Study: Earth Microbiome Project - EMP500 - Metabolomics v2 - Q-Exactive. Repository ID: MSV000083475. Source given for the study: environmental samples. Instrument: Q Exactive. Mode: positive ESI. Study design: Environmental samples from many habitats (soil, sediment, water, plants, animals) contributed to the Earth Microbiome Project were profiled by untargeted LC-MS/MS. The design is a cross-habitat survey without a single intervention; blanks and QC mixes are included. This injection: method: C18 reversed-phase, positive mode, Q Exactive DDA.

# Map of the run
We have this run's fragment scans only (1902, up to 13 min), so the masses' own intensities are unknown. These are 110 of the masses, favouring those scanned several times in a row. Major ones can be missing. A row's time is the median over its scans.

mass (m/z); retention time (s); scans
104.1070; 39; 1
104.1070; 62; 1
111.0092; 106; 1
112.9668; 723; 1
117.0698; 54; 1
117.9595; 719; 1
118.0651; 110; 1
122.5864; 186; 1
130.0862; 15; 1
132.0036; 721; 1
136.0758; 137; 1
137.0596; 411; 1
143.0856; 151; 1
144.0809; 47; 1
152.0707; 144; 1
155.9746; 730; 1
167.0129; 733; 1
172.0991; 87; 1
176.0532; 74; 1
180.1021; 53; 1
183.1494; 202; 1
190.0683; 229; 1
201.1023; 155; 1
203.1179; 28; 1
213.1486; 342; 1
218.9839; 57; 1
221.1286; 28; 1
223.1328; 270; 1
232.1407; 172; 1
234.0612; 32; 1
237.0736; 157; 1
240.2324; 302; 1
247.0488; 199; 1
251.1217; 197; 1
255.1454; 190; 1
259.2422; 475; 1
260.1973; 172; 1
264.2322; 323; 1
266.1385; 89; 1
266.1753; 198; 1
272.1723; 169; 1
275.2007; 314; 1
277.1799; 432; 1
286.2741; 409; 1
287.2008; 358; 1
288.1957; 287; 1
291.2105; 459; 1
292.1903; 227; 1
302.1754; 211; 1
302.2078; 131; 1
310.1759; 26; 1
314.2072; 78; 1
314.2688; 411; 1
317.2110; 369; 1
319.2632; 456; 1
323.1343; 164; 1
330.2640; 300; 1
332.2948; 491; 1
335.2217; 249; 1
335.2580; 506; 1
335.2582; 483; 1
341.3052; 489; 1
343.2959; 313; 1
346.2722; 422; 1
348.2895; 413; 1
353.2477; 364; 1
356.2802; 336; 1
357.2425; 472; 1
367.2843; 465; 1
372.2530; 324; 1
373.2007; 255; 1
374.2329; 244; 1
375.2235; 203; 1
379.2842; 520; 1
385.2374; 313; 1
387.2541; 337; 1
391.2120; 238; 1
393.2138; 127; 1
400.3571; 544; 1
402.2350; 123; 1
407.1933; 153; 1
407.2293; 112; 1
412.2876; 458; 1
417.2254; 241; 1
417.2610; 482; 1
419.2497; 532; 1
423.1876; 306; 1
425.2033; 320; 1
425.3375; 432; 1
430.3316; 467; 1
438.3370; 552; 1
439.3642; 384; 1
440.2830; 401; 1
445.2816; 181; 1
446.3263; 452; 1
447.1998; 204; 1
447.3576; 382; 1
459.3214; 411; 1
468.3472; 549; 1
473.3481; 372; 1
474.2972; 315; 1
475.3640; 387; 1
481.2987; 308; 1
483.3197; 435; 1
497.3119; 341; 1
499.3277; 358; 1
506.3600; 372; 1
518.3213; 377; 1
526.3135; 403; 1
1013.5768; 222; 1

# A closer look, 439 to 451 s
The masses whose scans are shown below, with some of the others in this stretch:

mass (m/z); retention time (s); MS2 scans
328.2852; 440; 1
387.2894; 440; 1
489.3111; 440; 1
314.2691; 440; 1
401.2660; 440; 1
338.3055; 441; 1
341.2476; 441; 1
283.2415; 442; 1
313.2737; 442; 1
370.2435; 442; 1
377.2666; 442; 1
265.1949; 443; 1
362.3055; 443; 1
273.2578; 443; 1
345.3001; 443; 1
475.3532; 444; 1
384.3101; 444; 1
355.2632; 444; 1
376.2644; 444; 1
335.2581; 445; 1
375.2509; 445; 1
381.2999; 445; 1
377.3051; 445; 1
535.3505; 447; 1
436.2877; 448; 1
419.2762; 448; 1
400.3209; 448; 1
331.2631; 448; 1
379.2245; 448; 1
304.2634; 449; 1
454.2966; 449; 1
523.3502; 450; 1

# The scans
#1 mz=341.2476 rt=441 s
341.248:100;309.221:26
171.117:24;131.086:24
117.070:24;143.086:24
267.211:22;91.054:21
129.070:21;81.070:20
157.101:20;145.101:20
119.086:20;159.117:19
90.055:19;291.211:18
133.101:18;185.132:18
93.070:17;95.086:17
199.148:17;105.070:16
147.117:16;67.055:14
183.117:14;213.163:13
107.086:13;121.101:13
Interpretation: A weak lead: FA 22:6;O methyl ester, C23H34O3, [M+H-H2O]+. Estimated probability 0.57.
Peak assignments: 341.248 C23H33O2+ precursor; 309.221 C22H29O+ (CH4O lost); 291.211 C22H27+; 267.211 C20H27+ (C3H6O2 lost); 213.163 C16H21+ (C7H12O2 lost); 199.148 C15H19+ (C8H14O2 lost); 185.132 C14H17+ (C9H16O2 lost); 183.117 C14H15+ (C9H18O2 lost); 171.117 C13H15+ (C10H18O2 lost); 159.117 C12H15+ (C11H18O2 lost); 157.101 C12H13+ (C11H20O2 lost); 147.117 C11H15+ (C12H18O2 lost); 145.101 C11H13+ (C12H20O2 lost); 143.086 C11H11+ (C12H22O2 lost); 133.101 C10H13+; 131.086 C10H11+; 129.070 C10H9+; 121.101 C9H13+; 119.086 C9H11+; 117.070 C9H9+; 107.086 C8H11+; 105.070 C8H9+; 95.086 C7H11+; 93.070 C7H9+; 91.054 C7H7+; 81.070 C6H9+; 67.055 C5H7+

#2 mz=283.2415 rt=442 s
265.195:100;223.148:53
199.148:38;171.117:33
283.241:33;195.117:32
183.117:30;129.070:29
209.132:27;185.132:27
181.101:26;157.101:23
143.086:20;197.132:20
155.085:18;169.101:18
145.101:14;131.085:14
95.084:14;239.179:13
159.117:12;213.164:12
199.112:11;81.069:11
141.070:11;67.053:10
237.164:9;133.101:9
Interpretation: Fragments with one fitting formula: 171.117 C13H15+, 169.101 C13H13+, 159.117 C12H15+, 157.101 C12H13+, 155.085 C12H11+, 145.101 C11H13+, 143.086 C11H11+, 141.070 C11H9+, 133.101 C10H13+, 131.085 C10H11+, 129.070 C10H9+.

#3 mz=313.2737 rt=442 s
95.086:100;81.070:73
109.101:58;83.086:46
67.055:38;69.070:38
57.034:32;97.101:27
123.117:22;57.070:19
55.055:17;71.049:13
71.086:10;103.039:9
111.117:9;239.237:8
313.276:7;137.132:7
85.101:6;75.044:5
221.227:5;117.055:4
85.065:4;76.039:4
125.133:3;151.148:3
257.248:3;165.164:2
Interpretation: Ion C19H37O3+, likely [M+H]+ of C19H36O3; structure open. Estimated probability 0.79.
Peak assignments: 313.276 C19H37O3+ precursor; 239.237 C16H31O+ (C3H6O2 lost); 221.227 C16H29+ (C3H8O3 lost); 137.132 C10H17+ (C9H20O3 lost); 123.117 C9H15+ (C10H22O3 lost); 117.055 C5H9O3+ (C14H28 lost); 111.117 C8H15+; 109.101 C8H13+; 103.039 C4H7O3+; 97.101 C7H13+; 95.086 C7H11+; 85.101 C6H13+; 85.065 C5H9O+; 83.086 C6H11+; 81.070 C6H9+; 75.044 C3H7O2+; 71.086 C5H11+; 71.049 C4H7O+; 69.070 C5H9+; 67.055 C5H7+; 57.070 C4H9+; 57.034 C3H5O+; 55.055 C4H7+

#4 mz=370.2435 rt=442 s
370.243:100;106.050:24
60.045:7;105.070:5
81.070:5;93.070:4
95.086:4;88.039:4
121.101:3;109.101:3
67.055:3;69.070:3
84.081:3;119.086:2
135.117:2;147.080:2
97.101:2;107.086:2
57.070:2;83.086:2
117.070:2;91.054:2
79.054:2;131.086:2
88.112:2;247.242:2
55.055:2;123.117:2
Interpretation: Tentative formulas, best first: C16H36NO8+, score 0.85. Under C16H36NO8+: peaks explained: 147.080 C10H11O+, 135.117 C10H15+, 131.086 C10H11+, 123.117 C9H15+, 121.101 C9H13+, 119.086 C9H11+, 117.070 C9H9+, 109.101 C8H13+, 107.086 C8H11+, 105.070 C8H9+, 97.101 C7H13+, 95.086 C7H11+, 93.070 C7H9+, 91.054 C7H7+, 83.086 C6H11+, 81.070 C6H9+, 79.054 C6H7+, 69.070 C5H9+, 67.055 C5H7+, 57.070 C4H9+, 55.055 C4H7+.

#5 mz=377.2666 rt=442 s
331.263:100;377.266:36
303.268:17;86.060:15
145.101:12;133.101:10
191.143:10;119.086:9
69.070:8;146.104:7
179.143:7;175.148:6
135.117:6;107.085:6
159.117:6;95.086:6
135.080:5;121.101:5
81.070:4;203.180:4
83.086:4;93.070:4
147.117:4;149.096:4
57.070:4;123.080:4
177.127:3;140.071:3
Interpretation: Fragments with one fitting formula: 159.117 C12H15+, 145.101 C11H13+, 135.117 C10H15+, 133.101 C10H13+, 119.086 C9H11+, 107.085 C8H11+, 95.086 C7H11+, 86.060 C4H8NO+, 69.070 C5H9+.

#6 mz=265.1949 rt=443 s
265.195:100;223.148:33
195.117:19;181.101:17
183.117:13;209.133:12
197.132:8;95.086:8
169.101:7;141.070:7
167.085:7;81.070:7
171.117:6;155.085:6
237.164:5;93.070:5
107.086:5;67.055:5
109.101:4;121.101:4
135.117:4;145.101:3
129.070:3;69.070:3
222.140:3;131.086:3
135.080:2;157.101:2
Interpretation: Ion formula C20H25+; adduct and structure open. Estimated probability 0.99.
Peak assignments: 265.195 C20H25+ precursor; 237.164 C18H21+ (C2H4 lost); 223.148 C17H19+ (C3H6 lost); 209.133 C16H17+ (C4H8 lost); 197.132 C15H17+ (C5H8 lost); 195.117 C15H15+ (C5H10 lost); 183.117 C14H15+ (C6H10 lost); 181.101 C14H13+ (C6H12 lost); 171.117 C13H15+ (C7H10 lost); 169.101 C13H13+ (C7H12 lost); 167.085 C13H11+ (C7H14 lost); 157.101 C12H13+ (C8H12 lost); 155.085 C12H11+ (C8H14 lost); 145.101 C11H13+ (C9H12 lost); 141.070 C11H9+ (C9H16 lost); 135.117 C10H15+ (C10H10 lost); 131.086 C10H11+ (C10H14 lost); 129.070 C10H9+ (C10H16 lost); 121.101 C9H13+ (C11H12 lost); 109.101 C8H13+ (C12H12 lost); 107.086 C8H11+ (C12H14 lost); 95.086 C7H11+ (C13H14 lost); 93.070 C7H9+ (C13H16 lost); 81.070 C6H9+ (C14H16 lost); 69.070 C5H9+ (C15H16 lost); 67.055 C5H7+ (C15H18 lost)

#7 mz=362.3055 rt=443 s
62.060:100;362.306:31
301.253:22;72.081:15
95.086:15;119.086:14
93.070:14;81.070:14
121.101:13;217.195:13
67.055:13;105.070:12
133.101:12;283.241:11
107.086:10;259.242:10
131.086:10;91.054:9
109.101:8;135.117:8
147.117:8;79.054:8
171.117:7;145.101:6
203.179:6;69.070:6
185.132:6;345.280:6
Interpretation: NAE 21:4, C23H39NO2, [M+H]+; N-acylethanolamine by its class-specific fragments. Double-bond position and branching are not determined.
Peak assignments: 362.306 C23H40NO2+ precursor; 345.280 C23H37O2+ (NH3 lost); 301.253 C21H33O+ (C2H7NO lost); 283.241 C21H31+; 259.242 C19H31+ (C4H9NO2 lost); 217.195 C16H25+ (C7H15NO2 lost); 203.179 C15H23+ (C8H17NO2 lost); 185.132 C14H17+; 171.117 C13H15+; 147.117 C11H15+; 145.101 C11H13+; 135.117 C10H15+; 133.101 C10H13+; 131.086 C10H11+; 121.101 C9H13+; 119.086 C9H11+; 109.101 C8H13+; 107.086 C8H11+; 105.070 C8H9+; 95.086 C7H11+; 93.070 C7H9+; 91.054 C7H7+; 81.070 C6H9+; 79.054 C6H7+; 72.081 C4H10N+; 69.070 C5H9+; 67.055 C5H7+; 62.060 C2H8NO+

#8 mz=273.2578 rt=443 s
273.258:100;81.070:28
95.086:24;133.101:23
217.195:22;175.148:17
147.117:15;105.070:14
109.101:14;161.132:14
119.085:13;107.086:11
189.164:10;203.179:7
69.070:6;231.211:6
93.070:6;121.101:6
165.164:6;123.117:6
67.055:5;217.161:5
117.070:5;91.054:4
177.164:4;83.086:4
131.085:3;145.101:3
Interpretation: Ion formula C20H33+; adduct and structure open. Estimated probability 1.00.
Peak assignments: 273.258 C20H33+ precursor; 231.211 C17H27+ (C3H6 lost); 217.195 C16H25+ (C4H8 lost); 203.179 C15H23+ (C5H10 lost); 189.164 C14H21+ (C6H12 lost); 177.164 C13H21+ (C7H12 lost); 175.148 C13H19+ (C7H14 lost); 165.164 C12H21+ (C8H12 lost); 161.132 C12H17+ (C8H16 lost); 147.117 C11H15+ (C9H18 lost); 145.101 C11H13+ (C9H20 lost); 133.101 C10H13+ (C10H20 lost); 131.085 C10H11+ (C10H22 lost); 123.117 C9H15+ (C11H18 lost); 121.101 C9H13+ (C11H20 lost); 119.085 C9H11+ (C11H22 lost); 117.070 C9H9+ (C11H24 lost); 109.101 C8H13+ (C12H20 lost); 107.086 C8H11+ (C12H22 lost); 105.070 C8H9+ (C12H24 lost); 95.086 C7H11+ (C13H22 lost); 93.070 C7H9+ (C13H24 lost); 91.054 C7H7+ (C13H26 lost); 83.086 C6H11+ (C14H22 lost); 81.070 C6H9+ (C14H24 lost); 69.070 C5H9+; 67.055 C5H7+

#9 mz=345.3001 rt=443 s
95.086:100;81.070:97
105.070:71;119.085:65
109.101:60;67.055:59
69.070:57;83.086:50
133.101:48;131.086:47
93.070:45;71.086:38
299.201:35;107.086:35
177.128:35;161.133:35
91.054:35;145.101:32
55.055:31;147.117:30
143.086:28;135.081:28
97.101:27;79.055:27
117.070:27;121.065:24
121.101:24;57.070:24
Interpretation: Ion formula probably C20H41O4+. Estimated probability 0.54.
Peak assignments: 177.128 C12H17O+; 161.133 C12H17+; 147.117 C11H15+; 145.101 C11H13+; 135.081 C9H11O+; 133.101 C10H13+; 131.086 C10H11+; 121.101 C9H13+; 121.065 C8H9O+; 119.085 C9H11+; 117.070 C9H9+; 109.101 C8H13+; 107.086 C8H11+; 105.070 C8H9+; 97.101 C7H13+; 95.086 C7H11+; 93.070 C7H9+; 91.054 C7H7+; 83.086 C6H11+; 81.070 C6H9+; 79.055 C6H7+; 71.086 C5H11+; 69.070 C5H9+; 67.055 C5H7+; 57.070 C4H9+; 55.055 C4H7+

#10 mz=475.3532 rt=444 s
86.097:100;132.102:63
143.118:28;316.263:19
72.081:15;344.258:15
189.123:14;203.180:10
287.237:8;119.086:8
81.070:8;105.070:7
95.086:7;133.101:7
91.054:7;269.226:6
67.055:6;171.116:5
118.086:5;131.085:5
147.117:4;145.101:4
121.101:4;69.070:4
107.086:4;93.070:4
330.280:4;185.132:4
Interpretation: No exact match. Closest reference: FA 20:4 amide of leucine ([M+H]+ 418.3316), shifted by +57.0215 (+C2H3NO). That gives C28H46N2O4 ([M+H]+). The formula is firmer than the structure.
Peak assignments: 344.258 C22H34NO2+ (C6H13NO2 lost); 316.263 C21H34NO+ (C7H13NO3 lost); 287.237 C20H31O+ (C8H16N2O3 lost); 269.226 C20H29+; 203.180 C15H23+; 189.123 C8H17N2O3+; 185.132 C14H17+; 171.116 C13H15+; 147.117 C11H15+; 145.101 C11H13+; 143.118 C7H15N2O+; 133.101 C10H13+; 132.102 C6H14NO2+; 131.085 C10H11+; 121.101 C9H13+; 119.086 C9H11+; 107.086 C8H11+; 105.070 C8H9+; 95.086 C7H11+; 93.070 C7H9+; 91.054 C7H7+; 86.097 C5H12N+; 81.070 C6H9+; 69.070 C5H9+; 67.055 C5H7+

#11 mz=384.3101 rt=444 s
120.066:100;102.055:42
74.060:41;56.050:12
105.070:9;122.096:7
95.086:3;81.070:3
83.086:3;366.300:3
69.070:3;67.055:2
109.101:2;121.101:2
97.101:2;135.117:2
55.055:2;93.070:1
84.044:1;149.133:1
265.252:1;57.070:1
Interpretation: Ion formula C22H42NO4+; adduct and structure open. Estimated probability 1.00.
Peak assignments: 122.096 C8H12N+; 120.066 C4H10NO3+; 105.070 C8H9+; 102.055 C4H8NO2+; 74.060 C3H8NO+; 56.050 C3H6N+

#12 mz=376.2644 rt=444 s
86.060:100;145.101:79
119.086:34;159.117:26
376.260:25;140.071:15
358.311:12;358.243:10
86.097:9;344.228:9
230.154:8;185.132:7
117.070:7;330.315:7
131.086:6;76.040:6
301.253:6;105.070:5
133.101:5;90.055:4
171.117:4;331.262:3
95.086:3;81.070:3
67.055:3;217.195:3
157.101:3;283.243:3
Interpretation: Ion formula probably C26H34NO+. Estimated probability 0.58.
Peak assignments: 376.260 C26H34NO+ precursor; 230.154 C15H20NO+ (C11H14 lost); 185.132 C14H17+ (C12H17NO lost); 159.117 C12H15+; 145.101 C11H13+; 133.101 C10H13+; 131.086 C10H11+; 119.086 C9H11+; 117.070 C9H9+; 105.070 C8H9+; 86.097 C5H12N+; 86.060 C4H8NO+

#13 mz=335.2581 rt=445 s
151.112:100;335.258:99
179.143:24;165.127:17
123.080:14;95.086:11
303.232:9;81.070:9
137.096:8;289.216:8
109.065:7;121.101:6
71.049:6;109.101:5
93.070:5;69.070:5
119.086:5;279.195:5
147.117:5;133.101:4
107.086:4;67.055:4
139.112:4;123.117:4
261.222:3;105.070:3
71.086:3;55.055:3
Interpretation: Ion C21H35O3+, likely [M+H]+ of C21H34O3; structure open. Estimated probability 0.81.
Peak assignments: 335.258 C21H35O3+ precursor; 303.232 C20H31O2+ (CH4O lost); 289.216 C19H29O2+ (C2H6O lost); 279.195 C17H27O3+ (C4H8 lost); 179.143 C12H19O+ (C9H16O2 lost); 165.127 C11H17O+ (C10H18O2 lost); 151.112 C10H15O+ (C11H20O2 lost); 147.117 C11H15+ (C10H20O3 lost); 137.096 C9H13O+ (C12H22O2 lost); 133.101 C10H13+; 123.080 C8H11O+; 121.101 C9H13+; 119.086 C9H11+; 109.101 C8H13+; 109.065 C7H9O+; 107.086 C8H11+; 95.086 C7H11+; 93.070 C7H9+; 81.070 C6H9+; 71.049 C4H7O+; 69.070 C5H9+
Possible structures for C21H34O3 [M+H]+ (probability): CCCc1oc(C=CCCCCCCCCC(=O)OC)c(C)c1C (in silico): 0.16; COC(=O)CC(C)CCC1(C)C2=C(CCC1C)C(C)(C)C(=O)CC2: 0.03; other: 0.81

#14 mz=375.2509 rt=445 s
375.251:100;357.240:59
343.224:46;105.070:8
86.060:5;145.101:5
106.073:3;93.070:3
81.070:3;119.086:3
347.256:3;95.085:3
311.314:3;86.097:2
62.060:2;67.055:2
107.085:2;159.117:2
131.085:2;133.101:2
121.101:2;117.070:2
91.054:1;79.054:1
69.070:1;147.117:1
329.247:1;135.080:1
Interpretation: Ion C21H36NaO4+, likely [M+Na]+ of C21H36O4; structure open. Estimated probability 0.93.
Peak assignments: 375.251 C21H36NaO4+ precursor; 357.240 C21H34NaO3+ (H2O lost); 347.256 C20H36NaO3+ (CO lost); 343.224 C20H32NaO3+ (CH4O lost); 145.101 C11H13+; 119.086 C9H11+; 105.070 C8H9+; 95.085 C7H11+; 93.070 C7H9+; 81.070 C6H9+

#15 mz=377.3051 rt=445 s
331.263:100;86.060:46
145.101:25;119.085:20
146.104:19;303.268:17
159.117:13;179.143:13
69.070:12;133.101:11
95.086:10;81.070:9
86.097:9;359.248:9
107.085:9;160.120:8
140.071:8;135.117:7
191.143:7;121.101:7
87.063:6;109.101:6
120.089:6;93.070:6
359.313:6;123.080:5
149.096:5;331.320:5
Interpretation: Ion formula C24H41O3+; adduct and structure open. Estimated probability 0.98.
Peak assignments: 331.263 C22H35O2+ (C2H6O lost); 303.268 C21H35O+ (C3H6O2 lost); 191.143 C13H19O+ (C11H22O2 lost); 179.143 C12H19O+ (C12H22O2 lost); 159.117 C12H15+; 149.096 C10H13O+; 145.101 C11H13+; 135.117 C10H15+; 133.101 C10H13+; 123.080 C8H11O+; 121.101 C9H13+; 119.085 C9H11+; 109.101 C8H13+; 107.085 C8H11+; 95.086 C7H11+; 93.070 C7H9+; 81.070 C6H9+; 69.070 C5H9+

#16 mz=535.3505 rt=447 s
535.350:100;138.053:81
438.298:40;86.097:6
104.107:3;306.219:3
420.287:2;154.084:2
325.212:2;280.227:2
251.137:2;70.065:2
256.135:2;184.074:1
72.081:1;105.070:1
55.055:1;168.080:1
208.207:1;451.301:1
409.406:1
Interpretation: Ion formula probably C31H48N2NaO4+. Estimated probability 0.76.
Peak assignments: 535.350 C31H48N2NaO4+ precursor; 438.298 C26H41NNaO3+ (C5H7NO lost); 138.053 C5H9NNaO2+; 104.107 C5H14NO+; 86.097 C5H12N+

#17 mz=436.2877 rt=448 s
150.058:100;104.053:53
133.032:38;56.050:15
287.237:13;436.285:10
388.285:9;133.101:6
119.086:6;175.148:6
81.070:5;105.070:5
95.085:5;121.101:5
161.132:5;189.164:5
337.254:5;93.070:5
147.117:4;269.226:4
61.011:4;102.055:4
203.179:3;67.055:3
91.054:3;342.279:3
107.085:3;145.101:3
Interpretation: Ion C25H42NO3S+, likely [M+H]+ of C25H41NO3S; structure open. Estimated probability 0.95.
Peak assignments: 436.285 C25H42NO3S+ precursor; 388.285 C24H38NO3+ (CH4S lost); 287.237 C20H31O+ (C5H11NO2S lost); 189.164 C14H21+; 175.148 C13H19+; 161.132 C12H17+; 150.058 C5H12NO2S+; 133.101 C10H13+; 133.032 C5H9O2S+; 121.101 C9H13+; 119.086 C9H11+; 105.070 C8H9+; 104.053 C4H10NS+; 95.085 C7H11+; 93.070 C7H9+; 81.070 C6H9+; 56.050 C3H6N+

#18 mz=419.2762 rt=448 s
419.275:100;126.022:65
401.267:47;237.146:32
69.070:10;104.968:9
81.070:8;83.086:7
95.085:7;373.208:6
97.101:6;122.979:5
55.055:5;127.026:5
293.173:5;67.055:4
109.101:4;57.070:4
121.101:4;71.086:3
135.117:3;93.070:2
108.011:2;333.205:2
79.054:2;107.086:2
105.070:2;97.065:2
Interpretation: Ion C23H40NaO5+, likely [M+Na]+ of C23H40O5; structure open. A better scan would help confirm this. Estimated probability 0.77.
Peak assignments: 419.275 C23H40NaO5+ precursor; 401.267 C23H38NaO4+ (H2O lost); 237.146 C12H22NaO3+ (C11H18O2 lost); 135.117 C10H15+; 121.101 C9H13+; 109.101 C8H13+; 97.101 C7H13+; 95.085 C7H11+; 83.086 C6H11+; 81.070 C6H9+; 71.086 C5H11+; 69.070 C5H9+; 67.055 C5H7+; 57.070 C4H9+; 55.055 C4H7+

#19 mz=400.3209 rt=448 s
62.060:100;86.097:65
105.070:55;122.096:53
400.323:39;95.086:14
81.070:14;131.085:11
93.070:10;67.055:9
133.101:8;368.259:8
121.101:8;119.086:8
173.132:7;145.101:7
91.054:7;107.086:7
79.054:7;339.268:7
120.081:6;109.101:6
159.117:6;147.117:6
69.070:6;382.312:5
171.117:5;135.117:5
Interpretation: [M+H]+ of NAE 24:6, C26H41NO2 (rule-based lipid annotation). Double-bond position and branching are not determined.
Peak assignments: 400.323 C26H42NO2+ precursor; 339.268 C24H35O+ (C2H7NO lost); 173.132 C13H17+; 171.117 C13H15+; 159.117 C12H15+; 147.117 C11H15+; 145.101 C11H13+; 135.117 C10H15+; 133.101 C10H13+; 131.085 C10H11+; 122.096 C8H12N+; 121.101 C9H13+; 120.081 C8H10N+; 119.086 C9H11+; 109.101 C8H13+; 107.086 C8H11+; 105.070 C8H9+; 95.086 C7H11+; 93.070 C7H9+; 91.054 C7H7+; 81.070 C6H9+; 79.054 C6H7+; 69.070 C5H9+; 67.055 C5H7+; 62.060 C2H8NO+

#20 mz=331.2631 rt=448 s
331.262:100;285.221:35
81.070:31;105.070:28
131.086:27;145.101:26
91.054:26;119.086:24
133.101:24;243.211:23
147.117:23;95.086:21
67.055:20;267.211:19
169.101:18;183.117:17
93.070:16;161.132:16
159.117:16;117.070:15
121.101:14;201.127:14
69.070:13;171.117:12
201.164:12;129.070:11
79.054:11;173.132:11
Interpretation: Ion formula C22H35O2+; adduct and structure open. Estimated probability 1.00.
Peak assignments: 331.262 C22H35O2+ precursor; 285.221 C20H29O+ (C2H6O lost); 267.211 C20H27+; 243.211 C18H27+ (C4H8O2 lost); 201.164 C15H21+ (C7H14O2 lost); 201.127 C14H17O+ (C8H18O lost); 173.132 C13H17+ (C9H18O2 lost); 171.117 C13H15+ (C9H20O2 lost); 169.101 C13H13+; 161.132 C12H17+ (C10H18O2 lost); 159.117 C12H15+ (C10H20O2 lost); 147.117 C11H15+ (C11H20O2 lost); 145.101 C11H13+ (C11H22O2 lost); 133.101 C10H13+ (C12H22O2 lost); 131.086 C10H11+; 129.070 C10H9+; 121.101 C9H13+; 119.086 C9H11+; 117.070 C9H9+; 105.070 C8H9+; 95.086 C7H11+; 93.070 C7H9+; 91.054 C7H7+; 81.070 C6H9+; 79.054 C6H7+; 69.070 C5H9+; 67.055 C5H7+

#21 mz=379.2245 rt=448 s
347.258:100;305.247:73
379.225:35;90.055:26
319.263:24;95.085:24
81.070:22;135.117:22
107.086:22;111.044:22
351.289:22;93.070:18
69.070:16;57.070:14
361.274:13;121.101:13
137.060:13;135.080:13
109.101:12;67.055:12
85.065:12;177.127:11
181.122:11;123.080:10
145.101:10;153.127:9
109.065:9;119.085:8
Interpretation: Fragments with one fitting formula: 153.127 C10H17O+, 145.101 C11H13+, 137.060 C8H9O2+, 135.117 C10H15+, 135.080 C9H11O+, 123.080 C8H11O+, 121.101 C9H13+, 119.085 C9H11+, 111.044 C6H7O2+, 109.101 C8H13+, 109.065 C7H9O+, 107.086 C8H11+, 95.085 C7H11+, 93.070 C7H9+, 90.055 C3H8NO2+, 85.065 C5H9O+, 81.070 C6H9+, 69.070 C5H9+, 67.055 C5H7+, 57.070 C4H9+.

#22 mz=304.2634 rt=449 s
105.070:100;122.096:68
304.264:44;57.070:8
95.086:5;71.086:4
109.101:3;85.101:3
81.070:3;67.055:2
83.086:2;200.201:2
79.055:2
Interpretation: Likely Phenylethylamide 303.3, CCCCCCCCCCCC(=O)NCCc1ccccc1 or a close isomer (C20H33NO, [M+H]+). Estimated probability 0.78.
Peak assignments: 304.264 C20H34NO+ precursor; 122.096 C8H12N+ (C12H22O lost); 105.070 C8H9+ (C12H25NO lost); 95.086 C7H11+; 71.086 C5H11+; 57.070 C4H9+

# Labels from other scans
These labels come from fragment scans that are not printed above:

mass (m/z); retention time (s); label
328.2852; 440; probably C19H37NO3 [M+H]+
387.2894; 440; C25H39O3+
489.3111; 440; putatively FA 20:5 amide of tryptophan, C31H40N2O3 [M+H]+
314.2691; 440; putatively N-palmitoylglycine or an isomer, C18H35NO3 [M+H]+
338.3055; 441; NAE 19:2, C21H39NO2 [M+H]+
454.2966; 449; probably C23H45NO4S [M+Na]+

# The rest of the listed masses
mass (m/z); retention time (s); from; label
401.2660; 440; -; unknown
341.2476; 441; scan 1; tentatively FA 22:6;O methyl ester, C23H34O3 [M+H-H2O]+
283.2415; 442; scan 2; unknown
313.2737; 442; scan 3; probably C19H36O3 [M+H]+
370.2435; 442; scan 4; unknown
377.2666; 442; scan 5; unknown
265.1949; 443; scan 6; C20H25+
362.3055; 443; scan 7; NAE 21:4, C23H39NO2 [M+H]+
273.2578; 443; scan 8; C20H33+
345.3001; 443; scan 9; tentatively C20H41O4+
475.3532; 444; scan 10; probably C28H46N2O4 [M+H]+
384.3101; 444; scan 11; C22H42NO4+
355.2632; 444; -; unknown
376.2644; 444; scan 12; tentatively C26H34NO+
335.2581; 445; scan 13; probably C21H34O3 [M+H]+
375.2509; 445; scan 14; probably C21H36O4 [M+Na]+
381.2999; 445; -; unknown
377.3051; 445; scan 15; C24H41O3+
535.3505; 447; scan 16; tentatively C31H48N2NaO4+
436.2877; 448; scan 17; probably C25H41NO3S [M+H]+
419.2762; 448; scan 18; probably C23H40O5 [M+Na]+
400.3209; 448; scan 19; NAE 24:6, C26H41NO2 [M+H]+
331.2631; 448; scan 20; C22H35O2+
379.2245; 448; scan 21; unknown
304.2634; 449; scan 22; likely Phenylethylamide 303.3 or an isomer, C20H33NO [M+H]+
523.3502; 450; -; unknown